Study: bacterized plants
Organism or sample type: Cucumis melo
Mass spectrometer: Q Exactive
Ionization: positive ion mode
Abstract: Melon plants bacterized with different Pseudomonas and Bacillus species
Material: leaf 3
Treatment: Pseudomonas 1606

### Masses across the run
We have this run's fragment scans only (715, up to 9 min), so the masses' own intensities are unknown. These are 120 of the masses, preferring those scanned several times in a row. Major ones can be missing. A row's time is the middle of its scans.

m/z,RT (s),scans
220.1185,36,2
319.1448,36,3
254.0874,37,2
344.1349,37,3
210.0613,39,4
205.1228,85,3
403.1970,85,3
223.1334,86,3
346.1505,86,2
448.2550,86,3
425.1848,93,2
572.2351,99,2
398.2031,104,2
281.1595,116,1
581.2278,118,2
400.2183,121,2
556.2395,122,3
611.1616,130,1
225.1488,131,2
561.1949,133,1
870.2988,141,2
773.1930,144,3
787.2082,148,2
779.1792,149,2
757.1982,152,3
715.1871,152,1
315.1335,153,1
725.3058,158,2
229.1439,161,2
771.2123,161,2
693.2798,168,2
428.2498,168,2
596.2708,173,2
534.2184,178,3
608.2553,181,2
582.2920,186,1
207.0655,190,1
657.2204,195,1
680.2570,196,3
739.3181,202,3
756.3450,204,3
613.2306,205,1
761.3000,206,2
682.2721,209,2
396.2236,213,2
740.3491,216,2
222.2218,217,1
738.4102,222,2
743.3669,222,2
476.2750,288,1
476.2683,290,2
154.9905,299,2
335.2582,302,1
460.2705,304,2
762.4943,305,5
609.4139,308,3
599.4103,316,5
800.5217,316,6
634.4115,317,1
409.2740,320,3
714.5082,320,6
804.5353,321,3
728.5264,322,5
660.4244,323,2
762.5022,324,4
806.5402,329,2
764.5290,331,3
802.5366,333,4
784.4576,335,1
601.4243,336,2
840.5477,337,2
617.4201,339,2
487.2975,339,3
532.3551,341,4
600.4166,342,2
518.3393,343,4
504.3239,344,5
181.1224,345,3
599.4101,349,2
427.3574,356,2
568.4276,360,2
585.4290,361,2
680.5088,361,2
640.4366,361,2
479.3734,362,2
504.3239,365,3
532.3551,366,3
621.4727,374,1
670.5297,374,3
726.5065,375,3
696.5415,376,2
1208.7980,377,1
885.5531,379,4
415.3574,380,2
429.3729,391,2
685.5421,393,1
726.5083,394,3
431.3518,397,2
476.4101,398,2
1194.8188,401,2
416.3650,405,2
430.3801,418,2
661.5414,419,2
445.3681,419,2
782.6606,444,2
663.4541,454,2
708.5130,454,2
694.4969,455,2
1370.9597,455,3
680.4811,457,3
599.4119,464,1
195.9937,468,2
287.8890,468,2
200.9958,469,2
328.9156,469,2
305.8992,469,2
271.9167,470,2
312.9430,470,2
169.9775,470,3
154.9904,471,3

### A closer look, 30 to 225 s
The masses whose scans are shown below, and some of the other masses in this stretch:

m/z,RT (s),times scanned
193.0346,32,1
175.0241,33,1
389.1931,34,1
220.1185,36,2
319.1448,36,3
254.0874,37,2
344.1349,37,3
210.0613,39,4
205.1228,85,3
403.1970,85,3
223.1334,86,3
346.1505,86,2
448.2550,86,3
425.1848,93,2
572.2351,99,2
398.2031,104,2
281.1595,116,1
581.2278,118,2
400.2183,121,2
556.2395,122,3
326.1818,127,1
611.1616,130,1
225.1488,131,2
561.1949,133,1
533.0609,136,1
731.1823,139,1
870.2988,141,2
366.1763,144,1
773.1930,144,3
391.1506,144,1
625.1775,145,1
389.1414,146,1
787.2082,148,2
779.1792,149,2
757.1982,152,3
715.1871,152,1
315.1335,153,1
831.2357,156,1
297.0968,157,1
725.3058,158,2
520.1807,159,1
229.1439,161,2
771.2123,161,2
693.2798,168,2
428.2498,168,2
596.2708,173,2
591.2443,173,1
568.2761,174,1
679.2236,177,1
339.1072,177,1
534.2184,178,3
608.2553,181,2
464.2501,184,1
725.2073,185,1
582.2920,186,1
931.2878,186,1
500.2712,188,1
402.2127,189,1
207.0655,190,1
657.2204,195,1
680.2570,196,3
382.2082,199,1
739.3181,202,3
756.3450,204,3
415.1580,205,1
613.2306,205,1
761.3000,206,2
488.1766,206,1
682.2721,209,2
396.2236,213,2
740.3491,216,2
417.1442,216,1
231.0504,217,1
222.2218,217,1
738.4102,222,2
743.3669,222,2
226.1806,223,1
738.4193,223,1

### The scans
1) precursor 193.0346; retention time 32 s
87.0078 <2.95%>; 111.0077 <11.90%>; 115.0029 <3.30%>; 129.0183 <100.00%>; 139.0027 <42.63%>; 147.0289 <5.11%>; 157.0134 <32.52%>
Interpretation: Neutral losses: H4O2 (two waters) to 157.0134. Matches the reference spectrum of Citric acid. Formula C6H8O7, ion [M+H]+, structure O=C(O)CC(O)(CC(=O)O)C(=O)O. Belongs to Organic acids and derivatives / Carboxylic acids and derivatives.

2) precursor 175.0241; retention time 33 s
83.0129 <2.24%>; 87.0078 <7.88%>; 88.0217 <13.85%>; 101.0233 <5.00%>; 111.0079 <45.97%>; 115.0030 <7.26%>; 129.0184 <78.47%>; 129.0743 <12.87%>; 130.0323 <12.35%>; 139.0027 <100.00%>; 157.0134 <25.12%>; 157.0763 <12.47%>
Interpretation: Comes out with scan 1, and together they fit one molecule, C6H8O7, as [M+H]+ there and [M+H-H2O]+ here. That would make the ion C6H7O6+.

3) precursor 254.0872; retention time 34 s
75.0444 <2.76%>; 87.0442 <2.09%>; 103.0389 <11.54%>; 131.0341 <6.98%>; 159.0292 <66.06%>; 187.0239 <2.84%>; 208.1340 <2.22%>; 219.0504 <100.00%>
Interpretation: Fragments: 219.0504 C8H11O7+, 159.0292 C6H7O5+. Likely formula C8H12O8 ([M+NH4]+, ion C8H16NO8+). (p = 1.00).
Possible structures for C8H12O8 [M+NH4]+ (probability): COC(=O)C(O)C(O)(C(=O)OC)C(=O)OC (in silico) 13% | COC(=O)C(O)C(O)(CC(=O)O)C(=O)OC 9% | something else 78%

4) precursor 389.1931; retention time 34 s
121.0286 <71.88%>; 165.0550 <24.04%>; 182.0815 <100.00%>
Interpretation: Ranked ion formulas (unconfirmed): C18H33N2O3S2+, score 0.16.

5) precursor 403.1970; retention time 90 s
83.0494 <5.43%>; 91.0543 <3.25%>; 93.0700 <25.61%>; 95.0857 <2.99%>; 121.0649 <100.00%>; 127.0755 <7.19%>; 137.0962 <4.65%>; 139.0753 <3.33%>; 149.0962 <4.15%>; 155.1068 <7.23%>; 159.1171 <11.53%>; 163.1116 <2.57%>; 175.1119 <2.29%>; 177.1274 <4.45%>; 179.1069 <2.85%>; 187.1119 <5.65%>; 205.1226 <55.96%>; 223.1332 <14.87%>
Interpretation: Mass differences fit C6H12O6 to 223.1332. Assigned ions: 223.1332 C13H19O3+, 205.1226 C13H17O2+, 121.0649 C8H9O+, 93.0700 C7H9+. Likely formula C19H30O9 ([M+H]+, ion C19H31O9+). (p = 0.84)

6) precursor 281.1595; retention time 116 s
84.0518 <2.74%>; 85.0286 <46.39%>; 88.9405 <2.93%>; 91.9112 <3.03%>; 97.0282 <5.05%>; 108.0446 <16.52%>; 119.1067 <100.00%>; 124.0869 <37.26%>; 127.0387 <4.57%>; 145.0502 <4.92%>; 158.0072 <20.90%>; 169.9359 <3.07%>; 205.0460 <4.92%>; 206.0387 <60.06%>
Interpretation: Likely formula C12H24O7 ([M+H]+, ion C12H25O7+). (p = 0.98)

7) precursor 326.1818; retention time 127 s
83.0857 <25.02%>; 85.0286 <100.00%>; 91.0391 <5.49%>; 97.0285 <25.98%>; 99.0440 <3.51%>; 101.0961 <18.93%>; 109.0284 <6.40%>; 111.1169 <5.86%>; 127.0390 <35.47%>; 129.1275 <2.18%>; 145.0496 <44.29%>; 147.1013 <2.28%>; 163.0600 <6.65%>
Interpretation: Assigned ions: 145.0496 C6H9O4+, 127.0390 C6H7O3+, 85.0286 C4H5O2+. Likely formula C13H24O8 ([M+NH4]+, ion C13H28NO8+). (p = 0.98) Likely class: Fatty Acyls.

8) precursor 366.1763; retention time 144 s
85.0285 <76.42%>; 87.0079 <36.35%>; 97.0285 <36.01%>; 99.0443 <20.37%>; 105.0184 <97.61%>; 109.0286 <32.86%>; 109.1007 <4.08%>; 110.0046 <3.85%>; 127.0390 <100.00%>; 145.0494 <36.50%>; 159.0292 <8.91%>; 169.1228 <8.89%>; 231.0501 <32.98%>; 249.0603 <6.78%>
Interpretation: Likely formula C15H24O9 ([M+NH4]+, ion C15H28NO9+). (p = 0.98).
Possible structures for C15H24O9 [M+NH4]+ (probability): CCC=CCCOC1OC(COC(=O)CC(=O)O)C(O)C(O)C1O 43% | something else 57%

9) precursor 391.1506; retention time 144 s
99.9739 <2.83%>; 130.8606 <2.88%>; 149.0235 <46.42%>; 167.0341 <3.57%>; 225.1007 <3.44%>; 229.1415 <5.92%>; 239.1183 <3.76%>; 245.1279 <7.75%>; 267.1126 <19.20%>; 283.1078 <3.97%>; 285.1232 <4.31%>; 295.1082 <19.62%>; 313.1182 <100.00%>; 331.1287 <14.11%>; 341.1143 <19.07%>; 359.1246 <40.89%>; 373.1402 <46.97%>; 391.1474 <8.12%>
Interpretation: Assigned ions: 373.1402 C19H21N2O6+, 359.1246 C18H19N2O6+, 313.1182 C17H17N2O4+, 149.0235 C8H5O3+. Likely formula C19H22N2O7 ([M+H]+, ion C19H23N2O7+). (p = 0.86).
Possible structures for C19H22N2O7 [M+H]+ (probability): Cc1c(C=O)[nH]c(Cc2[nH]c(C(=O)O)c(C)c2CCC(=O)O)c1CCC(=O)O 16% | something else 84%

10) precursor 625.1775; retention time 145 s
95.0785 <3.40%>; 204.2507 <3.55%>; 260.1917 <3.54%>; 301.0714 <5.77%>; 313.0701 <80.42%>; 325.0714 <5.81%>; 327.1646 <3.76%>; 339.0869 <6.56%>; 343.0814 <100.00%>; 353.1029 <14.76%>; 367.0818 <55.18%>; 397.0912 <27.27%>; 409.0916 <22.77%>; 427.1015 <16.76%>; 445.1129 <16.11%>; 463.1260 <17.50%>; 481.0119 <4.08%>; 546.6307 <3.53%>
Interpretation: Assigned ions: 343.0814 C18H15O7+, 313.0701 C17H13O6+. Ion formula C28H33O16+; adduct and structure open. (p = 1.00) Likely class: Flavonoids.

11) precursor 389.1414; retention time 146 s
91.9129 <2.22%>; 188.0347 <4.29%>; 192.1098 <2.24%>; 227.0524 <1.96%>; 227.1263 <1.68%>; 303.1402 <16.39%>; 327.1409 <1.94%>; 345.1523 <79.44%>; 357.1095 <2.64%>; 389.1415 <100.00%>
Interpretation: Fragments: 345.1523 C14H26NaO8+, 303.1402 C12H24NaO7+. Likely formula C15H26O10 ([M+Na]+, ion C15H26NaO10+). (p = 0.97) Likely class: Fatty Acyls.

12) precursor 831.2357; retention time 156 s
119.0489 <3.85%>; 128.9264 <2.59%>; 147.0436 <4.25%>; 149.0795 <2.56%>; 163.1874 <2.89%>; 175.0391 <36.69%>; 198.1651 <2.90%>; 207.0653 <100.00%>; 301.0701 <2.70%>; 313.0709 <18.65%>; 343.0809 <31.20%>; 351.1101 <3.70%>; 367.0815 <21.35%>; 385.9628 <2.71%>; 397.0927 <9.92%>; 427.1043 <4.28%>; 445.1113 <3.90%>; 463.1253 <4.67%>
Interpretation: Fragment formulas: 367.0815 C20H15O7+, 343.0809 C18H15O7+, 207.0653 C11H11O4+, 175.0391 C10H7O3+. Likely formula C39H42O20 ([M+H]+, ion C39H43O20+). (p = 1.00). Likely class: Flavonoids.
Possible structures for C39H42O20 [M+H]+ (probability): 7-O-(6-sinapoylglucosyl)isoscoparin, COc1cc(-c2cc(=O)c3c(O)c(C4OC(CO)C(O)C(O)C4O)c(OC4OC(COC(=O)C=Cc5cc(OC)c(O)c(OC)c5)C(O)C(O)C4O)cc3o2)ccc1O 22% | COc1cc(-c2cc(=O)c3c(O)c(C4OC(CO)C(O)C(O)C4OC4OC(COC(=O)C=Cc5cc(OC)c(O)c(OC)c5)C(O)C(O)C4O)c(O)cc3o2)ccc1O (in silico) 12% | something else 66%

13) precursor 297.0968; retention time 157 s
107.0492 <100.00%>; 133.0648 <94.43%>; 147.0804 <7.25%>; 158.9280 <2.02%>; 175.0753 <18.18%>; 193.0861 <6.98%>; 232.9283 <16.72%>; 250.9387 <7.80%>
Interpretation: Peaks explained: 175.0753 C11H11O2+, 147.0804 C10H11O+, 133.0648 C9H9O+, 107.0492 C7H7O+. Likely formula C14H16O7 ([M+H]+, ion C14H17O7+). (p = 0.92).
Possible structures for C14H16O7 [M+H]+ (probability): O=C(O)CC(=O)OC(CCc1ccc(O)cc1)CC(=O)O (in silico) 21% | something else 79%

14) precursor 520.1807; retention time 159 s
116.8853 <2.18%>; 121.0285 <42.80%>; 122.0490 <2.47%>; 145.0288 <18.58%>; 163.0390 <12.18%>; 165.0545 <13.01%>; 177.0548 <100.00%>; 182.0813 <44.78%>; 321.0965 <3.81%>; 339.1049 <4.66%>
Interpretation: Fragments: 182.0813 C9H12NO3+, 177.0548 C10H9O3+, 121.0285 C7H5O2+. Likely formula C25H29NO11 ([M+H]+, ion C25H30NO11+). (p = 0.98) Likely class: Cinnamic acids and derivatives.

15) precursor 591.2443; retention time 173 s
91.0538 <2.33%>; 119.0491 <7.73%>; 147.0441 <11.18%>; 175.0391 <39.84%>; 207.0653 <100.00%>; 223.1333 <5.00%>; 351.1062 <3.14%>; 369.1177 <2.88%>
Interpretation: Assigned product ions: 207.0653 C11H11O4+, 175.0391 C10H7O3+, 147.0441 C9H7O2+, 119.0491 C8H7O+. Ion formula C30H39O12+; adduct and structure open. (p = 1.00)

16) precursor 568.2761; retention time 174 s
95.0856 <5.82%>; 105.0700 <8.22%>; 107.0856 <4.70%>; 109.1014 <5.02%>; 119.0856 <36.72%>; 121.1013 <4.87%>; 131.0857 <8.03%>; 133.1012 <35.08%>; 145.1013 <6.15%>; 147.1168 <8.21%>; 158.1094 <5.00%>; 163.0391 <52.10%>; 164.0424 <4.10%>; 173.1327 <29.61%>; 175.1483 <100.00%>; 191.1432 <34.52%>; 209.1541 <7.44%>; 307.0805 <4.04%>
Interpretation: Fragments: 175.1483 C13H19+, 163.0391 C9H7O3+, 119.0856 C9H11+. Likely formula C28H38O11 ([M+NH4]+, ion C28H42NO11+). (p = 0.98).
Possible structures for C28H38O11 [M+NH4]+ (probability): CC(C=CC1(O)C(C)CC(=O)CC1(C)C)OC1OC(COC(=O)C=Cc2ccc(O)c(O)c2)C(O)C(O)C1O 17% | something else 83%

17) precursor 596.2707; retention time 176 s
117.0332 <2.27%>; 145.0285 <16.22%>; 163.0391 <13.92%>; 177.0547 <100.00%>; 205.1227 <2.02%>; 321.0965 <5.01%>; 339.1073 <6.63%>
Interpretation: Peaks explained: 177.0547 C10H9O3+, 145.0285 C9H5O2+. Likely formula C29H38O12 ([M+NH4]+, ion C29H42NO12+). (p = 0.99)

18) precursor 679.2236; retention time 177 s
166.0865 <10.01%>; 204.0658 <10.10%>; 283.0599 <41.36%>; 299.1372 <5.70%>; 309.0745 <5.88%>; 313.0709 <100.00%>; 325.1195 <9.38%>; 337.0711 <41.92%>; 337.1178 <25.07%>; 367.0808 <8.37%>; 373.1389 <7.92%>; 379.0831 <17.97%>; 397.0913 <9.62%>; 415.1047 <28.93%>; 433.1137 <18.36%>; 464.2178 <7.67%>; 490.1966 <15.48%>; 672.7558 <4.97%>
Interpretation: Fragment formulas: 337.0711 C19H13O6+, 313.0709 C17H13O6+, 283.0599 C16H11O5+. Likely formula C32H38O16 ([M+H]+, ion C32H39O16+). (p = 0.95)

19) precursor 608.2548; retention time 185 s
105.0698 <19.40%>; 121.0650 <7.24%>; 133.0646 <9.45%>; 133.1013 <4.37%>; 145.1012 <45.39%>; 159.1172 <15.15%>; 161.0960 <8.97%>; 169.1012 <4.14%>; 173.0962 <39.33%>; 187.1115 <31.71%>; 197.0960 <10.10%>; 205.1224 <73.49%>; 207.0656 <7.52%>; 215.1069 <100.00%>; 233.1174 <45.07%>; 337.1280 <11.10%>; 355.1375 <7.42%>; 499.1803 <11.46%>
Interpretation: Assigned ions: 233.1174 C14H17O3+, 215.1069 C14H15O2+, 205.1224 C13H17O2+, 187.1115 C13H15O+, 173.0962 C12H13O+, 145.1012 C11H13+. Best ion formula, uncertain: C26H42NO15+. (p = 0.68)

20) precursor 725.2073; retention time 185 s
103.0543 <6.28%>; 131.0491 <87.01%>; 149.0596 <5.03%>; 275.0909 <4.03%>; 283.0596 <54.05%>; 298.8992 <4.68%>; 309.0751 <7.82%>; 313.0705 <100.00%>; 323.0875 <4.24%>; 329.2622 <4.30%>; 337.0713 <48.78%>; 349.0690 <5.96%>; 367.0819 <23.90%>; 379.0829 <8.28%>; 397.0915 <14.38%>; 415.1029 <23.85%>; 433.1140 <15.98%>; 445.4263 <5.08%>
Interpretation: Fragment formulas: 337.0713 C19H13O6+, 313.0705 C17H13O6+, 283.0596 C16H11O5+, 131.0491 C9H7O+. Likely formula C36H36O16 ([M+H]+, ion C36H37O16+). (p = 0.94). Likely class: Flavonoids.
Possible structures for C36H36O16 [M+H]+ (probability): O=C(C=Cc1ccccc1)OCC1OC(OC2C(c3c(O)cc4oc(-c5ccc(O)cc5)cc(=O)c4c3O)OC(CO)C(O)C2O)C(O)C(O)C1O (in silico) 9% | O=C(C=Cc1ccccc1)OCC1OC(Oc2cc3oc(-c4ccc(O)cc4)cc(=O)c3c(O)c2C2OC(CO)C(O)C(O)C2O)C(O)C(O)C1O (in silico) 7% | something else 84%

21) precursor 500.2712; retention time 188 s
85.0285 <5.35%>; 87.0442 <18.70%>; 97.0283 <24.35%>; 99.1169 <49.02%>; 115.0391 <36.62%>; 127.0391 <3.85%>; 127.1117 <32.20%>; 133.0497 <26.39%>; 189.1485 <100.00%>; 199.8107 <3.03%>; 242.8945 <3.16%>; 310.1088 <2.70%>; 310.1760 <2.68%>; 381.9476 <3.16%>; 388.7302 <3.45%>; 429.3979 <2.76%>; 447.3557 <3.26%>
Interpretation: Likely formula C21H38O12 ([M+NH4]+, ion C21H42NO12+). (p = 0.93) Likely class: Fatty Acyls.

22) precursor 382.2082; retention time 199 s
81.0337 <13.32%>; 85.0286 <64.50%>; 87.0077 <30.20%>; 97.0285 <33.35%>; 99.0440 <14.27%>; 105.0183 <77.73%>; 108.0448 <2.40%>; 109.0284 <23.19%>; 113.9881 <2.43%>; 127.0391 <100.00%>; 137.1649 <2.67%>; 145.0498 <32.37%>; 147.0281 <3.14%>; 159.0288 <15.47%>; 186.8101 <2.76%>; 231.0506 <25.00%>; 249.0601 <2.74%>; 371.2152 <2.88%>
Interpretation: Fragment formulas: 127.0391 C6H7O3+, 105.0183 C3H5O4+. Likely formula C16H28O9 ([M+NH4]+, ion C16H32NO9+). (p = 1.00) Likely class: Fatty Acyls.

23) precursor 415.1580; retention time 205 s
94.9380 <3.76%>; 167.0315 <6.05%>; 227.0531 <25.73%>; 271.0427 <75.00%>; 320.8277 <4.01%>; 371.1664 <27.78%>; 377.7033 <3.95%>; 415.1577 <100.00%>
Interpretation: Assigned product ions: 371.1664 C16H28NaO8+, 271.0427 C9H12NaO8+, 227.0531 C8H12NaO6+, 167.0315 C6H8NaO4+. Likely formula C17H28O10 ([M+Na]+, ion C17H28NaO10+). (p = 0.94).
Possible structures for C17H28O10 [M+Na]+ (probability): CCCCCCCC(=O)OC1OC(COC(=O)CC(=O)O)C(O)C(O)C1O (in silico) 19% | something else 81%

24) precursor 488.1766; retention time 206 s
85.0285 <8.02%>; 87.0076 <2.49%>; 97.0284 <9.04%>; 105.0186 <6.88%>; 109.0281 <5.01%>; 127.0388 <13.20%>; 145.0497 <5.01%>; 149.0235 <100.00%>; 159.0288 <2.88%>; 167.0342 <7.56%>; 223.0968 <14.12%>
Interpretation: Assigned ions: 223.0968 C12H15O4+, 149.0235 C8H5O3+, 127.0388 C6H7O3+, 97.0284 C5H5O2+. Likely formula C21H26O12 ([M+NH4]+, ion C21H30NO12+). (p = 0.98). Likely class: Carboxylic acids and derivatives.
Possible structures for C21H26O12 [M+NH4]+ (probability): CCCCOC(=O)c1ccccc1C(=O)OC1OC(COC(=O)CC(=O)O)C(O)C(O)C1O (in silico) 17% | something else 83%

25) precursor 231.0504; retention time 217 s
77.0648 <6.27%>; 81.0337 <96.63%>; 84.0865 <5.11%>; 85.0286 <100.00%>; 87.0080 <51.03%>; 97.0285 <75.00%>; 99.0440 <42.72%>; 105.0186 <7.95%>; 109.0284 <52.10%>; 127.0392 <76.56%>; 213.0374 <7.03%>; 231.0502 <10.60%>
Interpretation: Peaks explained: 127.0392 C6H7O3+, 97.0285 C5H5O2+, 85.0286 C4H5O2+, 81.0337 C5H5O+. Ion formula C9H11O7+; adduct and structure open. (p = 0.99)

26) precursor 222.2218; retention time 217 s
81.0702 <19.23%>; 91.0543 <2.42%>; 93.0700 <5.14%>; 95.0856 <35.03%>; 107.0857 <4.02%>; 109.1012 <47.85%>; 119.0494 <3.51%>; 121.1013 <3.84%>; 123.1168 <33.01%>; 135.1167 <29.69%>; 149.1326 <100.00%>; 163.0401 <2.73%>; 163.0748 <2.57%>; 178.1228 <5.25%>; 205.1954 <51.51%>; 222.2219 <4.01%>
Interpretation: Fragment formulas: 205.1954 C15H25+, 149.1326 C11H17+, 109.1012 C8H13+, 95.0856 C7H11+. Ion formula C15H28N+; adduct and structure open. (p = 1.00)

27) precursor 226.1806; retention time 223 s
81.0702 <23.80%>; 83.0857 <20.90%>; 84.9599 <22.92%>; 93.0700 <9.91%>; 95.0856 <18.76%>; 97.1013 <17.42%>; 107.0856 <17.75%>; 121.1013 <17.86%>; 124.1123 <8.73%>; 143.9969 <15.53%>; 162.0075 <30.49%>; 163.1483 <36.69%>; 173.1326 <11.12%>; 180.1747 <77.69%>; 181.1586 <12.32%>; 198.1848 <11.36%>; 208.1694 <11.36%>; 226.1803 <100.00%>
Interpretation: Fragments: 180.1747 C12H22N+, 163.1483 C12H19+, 121.1013 C9H13+, 95.0856 C7H11+, 83.0857 C6H11+, 81.0702 C6H9+. Ion formula C13H24NO2+; adduct and structure open. (p = 1.00).
Possible structures (probability): 13-amino-13-oxotridecanoic acid, NC(=O)CCCCCCCCCCCC(=O)O as [M+H-H2O]+ (in silico) 7% | 12-cyanododecanoic acid, N#CCCCCCCCCCCCC(=O)O as [M+H]+ 4% | something else 89%

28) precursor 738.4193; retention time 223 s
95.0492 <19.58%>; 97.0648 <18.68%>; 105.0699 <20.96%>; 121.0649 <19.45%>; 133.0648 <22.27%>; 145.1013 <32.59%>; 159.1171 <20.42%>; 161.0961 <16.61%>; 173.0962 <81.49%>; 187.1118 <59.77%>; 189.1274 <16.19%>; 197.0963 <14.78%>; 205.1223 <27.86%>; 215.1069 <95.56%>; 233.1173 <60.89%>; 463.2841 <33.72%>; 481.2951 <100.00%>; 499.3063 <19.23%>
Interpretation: Small ions: 159.1171 C12H15+, 145.1013 C11H13+, 121.0649 C8H9O+, 105.0699 C8H9+, 95.0492 C6H7O+. Ranked ion formulas (unconfirmed): C35H65NO13P+, score 0.19.

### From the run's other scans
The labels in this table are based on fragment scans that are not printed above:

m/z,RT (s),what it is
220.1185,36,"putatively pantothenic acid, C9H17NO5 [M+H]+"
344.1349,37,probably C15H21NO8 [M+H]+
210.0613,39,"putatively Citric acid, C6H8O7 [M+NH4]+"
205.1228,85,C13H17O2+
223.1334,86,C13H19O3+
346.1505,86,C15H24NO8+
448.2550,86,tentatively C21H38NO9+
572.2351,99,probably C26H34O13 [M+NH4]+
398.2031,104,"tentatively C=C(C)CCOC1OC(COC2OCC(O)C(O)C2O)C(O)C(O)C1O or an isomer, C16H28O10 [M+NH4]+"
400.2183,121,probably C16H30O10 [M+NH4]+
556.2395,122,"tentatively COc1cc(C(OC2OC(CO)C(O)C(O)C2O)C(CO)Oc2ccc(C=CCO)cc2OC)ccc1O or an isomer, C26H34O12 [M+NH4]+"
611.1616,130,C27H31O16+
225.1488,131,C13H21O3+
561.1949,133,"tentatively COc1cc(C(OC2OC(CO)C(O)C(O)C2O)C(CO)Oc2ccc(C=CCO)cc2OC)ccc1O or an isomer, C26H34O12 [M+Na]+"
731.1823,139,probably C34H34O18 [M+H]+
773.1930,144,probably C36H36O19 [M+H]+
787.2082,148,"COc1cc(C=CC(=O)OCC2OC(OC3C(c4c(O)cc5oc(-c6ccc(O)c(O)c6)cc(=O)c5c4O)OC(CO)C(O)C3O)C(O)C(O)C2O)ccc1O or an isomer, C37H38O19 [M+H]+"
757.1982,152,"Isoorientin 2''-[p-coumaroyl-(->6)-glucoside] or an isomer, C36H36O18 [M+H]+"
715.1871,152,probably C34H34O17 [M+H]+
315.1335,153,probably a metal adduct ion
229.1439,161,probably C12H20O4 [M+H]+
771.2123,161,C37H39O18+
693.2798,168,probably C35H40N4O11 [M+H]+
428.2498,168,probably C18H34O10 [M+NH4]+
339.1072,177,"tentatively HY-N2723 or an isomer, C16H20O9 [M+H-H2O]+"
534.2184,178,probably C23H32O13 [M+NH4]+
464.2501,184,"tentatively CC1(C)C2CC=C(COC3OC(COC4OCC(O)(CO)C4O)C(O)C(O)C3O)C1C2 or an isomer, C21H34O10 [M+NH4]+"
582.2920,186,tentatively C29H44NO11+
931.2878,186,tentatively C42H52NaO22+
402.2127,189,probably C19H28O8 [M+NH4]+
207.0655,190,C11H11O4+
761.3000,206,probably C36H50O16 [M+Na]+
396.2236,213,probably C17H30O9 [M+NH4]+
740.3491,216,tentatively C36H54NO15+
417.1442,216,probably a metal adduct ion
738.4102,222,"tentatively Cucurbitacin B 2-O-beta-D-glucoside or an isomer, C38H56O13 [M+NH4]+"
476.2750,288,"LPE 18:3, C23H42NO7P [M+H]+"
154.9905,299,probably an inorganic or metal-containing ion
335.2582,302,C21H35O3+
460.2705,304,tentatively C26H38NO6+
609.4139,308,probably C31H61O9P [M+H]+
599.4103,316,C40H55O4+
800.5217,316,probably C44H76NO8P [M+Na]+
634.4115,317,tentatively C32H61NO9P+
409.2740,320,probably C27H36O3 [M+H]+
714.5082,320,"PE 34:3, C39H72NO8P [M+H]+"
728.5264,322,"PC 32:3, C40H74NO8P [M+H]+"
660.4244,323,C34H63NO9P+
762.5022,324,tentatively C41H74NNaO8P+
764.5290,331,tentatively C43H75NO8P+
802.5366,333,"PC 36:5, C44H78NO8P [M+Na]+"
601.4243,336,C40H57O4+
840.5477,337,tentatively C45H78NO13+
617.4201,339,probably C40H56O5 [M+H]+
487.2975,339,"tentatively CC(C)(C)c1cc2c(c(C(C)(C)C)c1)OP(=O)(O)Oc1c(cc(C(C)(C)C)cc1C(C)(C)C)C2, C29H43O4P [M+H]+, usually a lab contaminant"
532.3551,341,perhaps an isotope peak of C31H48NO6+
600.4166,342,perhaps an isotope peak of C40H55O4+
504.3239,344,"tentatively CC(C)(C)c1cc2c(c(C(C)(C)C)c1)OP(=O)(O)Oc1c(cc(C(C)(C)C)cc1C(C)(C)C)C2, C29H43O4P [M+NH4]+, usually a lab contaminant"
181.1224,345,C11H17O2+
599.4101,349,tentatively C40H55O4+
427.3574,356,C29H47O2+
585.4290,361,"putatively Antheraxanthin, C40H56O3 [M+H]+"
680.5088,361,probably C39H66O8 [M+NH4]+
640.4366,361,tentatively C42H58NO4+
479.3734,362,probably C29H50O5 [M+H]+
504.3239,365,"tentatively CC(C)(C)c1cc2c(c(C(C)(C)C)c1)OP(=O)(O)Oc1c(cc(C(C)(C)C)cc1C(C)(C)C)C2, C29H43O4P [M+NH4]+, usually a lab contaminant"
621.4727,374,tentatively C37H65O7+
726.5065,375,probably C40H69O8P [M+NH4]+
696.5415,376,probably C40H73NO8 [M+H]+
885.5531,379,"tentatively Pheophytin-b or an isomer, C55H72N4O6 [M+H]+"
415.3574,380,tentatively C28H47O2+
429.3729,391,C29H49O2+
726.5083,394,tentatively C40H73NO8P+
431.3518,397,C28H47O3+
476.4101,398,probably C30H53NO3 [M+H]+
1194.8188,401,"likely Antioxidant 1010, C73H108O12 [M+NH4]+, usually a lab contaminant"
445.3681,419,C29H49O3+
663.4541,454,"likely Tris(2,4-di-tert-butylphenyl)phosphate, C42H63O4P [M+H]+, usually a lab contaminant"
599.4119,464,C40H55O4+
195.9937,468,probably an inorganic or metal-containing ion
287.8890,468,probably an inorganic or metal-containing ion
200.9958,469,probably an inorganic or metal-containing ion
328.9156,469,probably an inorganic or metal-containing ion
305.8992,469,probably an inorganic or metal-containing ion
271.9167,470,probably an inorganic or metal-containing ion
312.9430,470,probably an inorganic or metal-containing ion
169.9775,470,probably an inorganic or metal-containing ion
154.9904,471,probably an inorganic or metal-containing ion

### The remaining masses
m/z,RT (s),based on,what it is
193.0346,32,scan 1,"putatively Citric acid, C6H8O7 [M+H]+"
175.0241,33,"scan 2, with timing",probably [M+H-H2O]+ of the molecule that gives 193.0346 (putatively Citric acid)
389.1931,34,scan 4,no label
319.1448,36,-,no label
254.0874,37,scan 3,probably C8H12O8 [M+NH4]+
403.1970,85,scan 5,probably C19H30O9 [M+H]+
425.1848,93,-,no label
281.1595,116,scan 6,probably C12H24O7 [M+H]+
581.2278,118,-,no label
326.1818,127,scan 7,probably C13H24O8 [M+NH4]+
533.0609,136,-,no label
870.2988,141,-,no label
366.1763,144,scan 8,probably C15H24O9 [M+NH4]+
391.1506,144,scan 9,probably C19H22N2O7 [M+H]+
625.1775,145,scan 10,C28H33O16+
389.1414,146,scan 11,probably C15H26O10 [M+Na]+
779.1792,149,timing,probably [M+Na]+ of the molecule that gives 757.1982 (C36H36O18)
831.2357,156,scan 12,probably C39H42O20 [M+H]+
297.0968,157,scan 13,probably C14H16O7 [M+H]+
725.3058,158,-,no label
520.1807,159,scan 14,probably C25H29NO11 [M+H]+
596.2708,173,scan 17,probably C29H38O12 [M+NH4]+
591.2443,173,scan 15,C30H39O12+
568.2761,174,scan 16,probably C28H38O11 [M+NH4]+
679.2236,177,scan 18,probably C32H38O16 [M+H]+
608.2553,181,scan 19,tentatively C26H42NO15+
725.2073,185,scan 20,probably C36H36O16 [M+H]+
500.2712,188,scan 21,probably C21H38O12 [M+NH4]+
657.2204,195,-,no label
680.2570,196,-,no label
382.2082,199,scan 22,probably C16H28O9 [M+NH4]+
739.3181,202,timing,probably [M+H]+ of the molecule that gives 761.3000 (C36H50O16)
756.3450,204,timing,probably [M+NH4]+ of the molecule that gives 761.3000 (C36H50O16)
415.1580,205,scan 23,probably C17H28O10 [M+Na]+
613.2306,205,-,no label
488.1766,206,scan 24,probably C21H26O12 [M+NH4]+
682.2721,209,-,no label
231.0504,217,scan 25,C9H11O7+
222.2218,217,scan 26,C15H28N+
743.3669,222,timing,probably [M+Na]+ of the molecule that gives 738.4102 (tentatively Cucurbitacin B 2-O-beta-D-glucoside or an isomer)
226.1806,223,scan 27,C13H24NO2+
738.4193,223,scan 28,no label
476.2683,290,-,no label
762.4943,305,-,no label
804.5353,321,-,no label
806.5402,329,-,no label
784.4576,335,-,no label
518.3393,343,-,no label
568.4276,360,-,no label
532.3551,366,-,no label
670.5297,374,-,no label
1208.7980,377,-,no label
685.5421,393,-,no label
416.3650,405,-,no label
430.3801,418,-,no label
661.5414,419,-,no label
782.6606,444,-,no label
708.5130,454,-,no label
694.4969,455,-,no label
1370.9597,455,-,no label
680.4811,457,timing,"probably [M+NH4]+ of the molecule that gives 663.4541 (likely Tris(2,4-di-tert-butylphenyl)phosphate), usually a lab contaminant"

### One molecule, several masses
- At 32 s, 2 masses probably come from one molecule, putatively Citric acid (C6H8O7): 193.0346 [M+H]+ and 175.0241 [M+H-H2O]+.
- At 152 s, 2 masses probably come from one molecule, Isoorientin 2''-[p-coumaroyl-(->6)-glucoside] or an isomer (C36H36O18): 757.1982 [M+H]+ and 779.1792 [M+Na]+.
- At 206 s, 3 masses probably come from one molecule, C36H50O16: 761.3000 [M+Na]+, 739.3181 [M+H]+ and 756.3450 [M+NH4]+.
- At 222 s, 2 masses probably come from one molecule, tentatively Cucurbitacin B 2-O-beta-D-glucoside or an isomer (C38H56O13): 738.4102 [M+NH4]+ and 743.3669 [M+Na]+.
- At 454 s, 2 masses probably come from one molecule, likely Tris(2,4-di-tert-butylphenyl)phosphate (C42H63O4P), usually a lab contaminant: 663.4541 [M+H]+ and 680.4811 [M+NH4]+.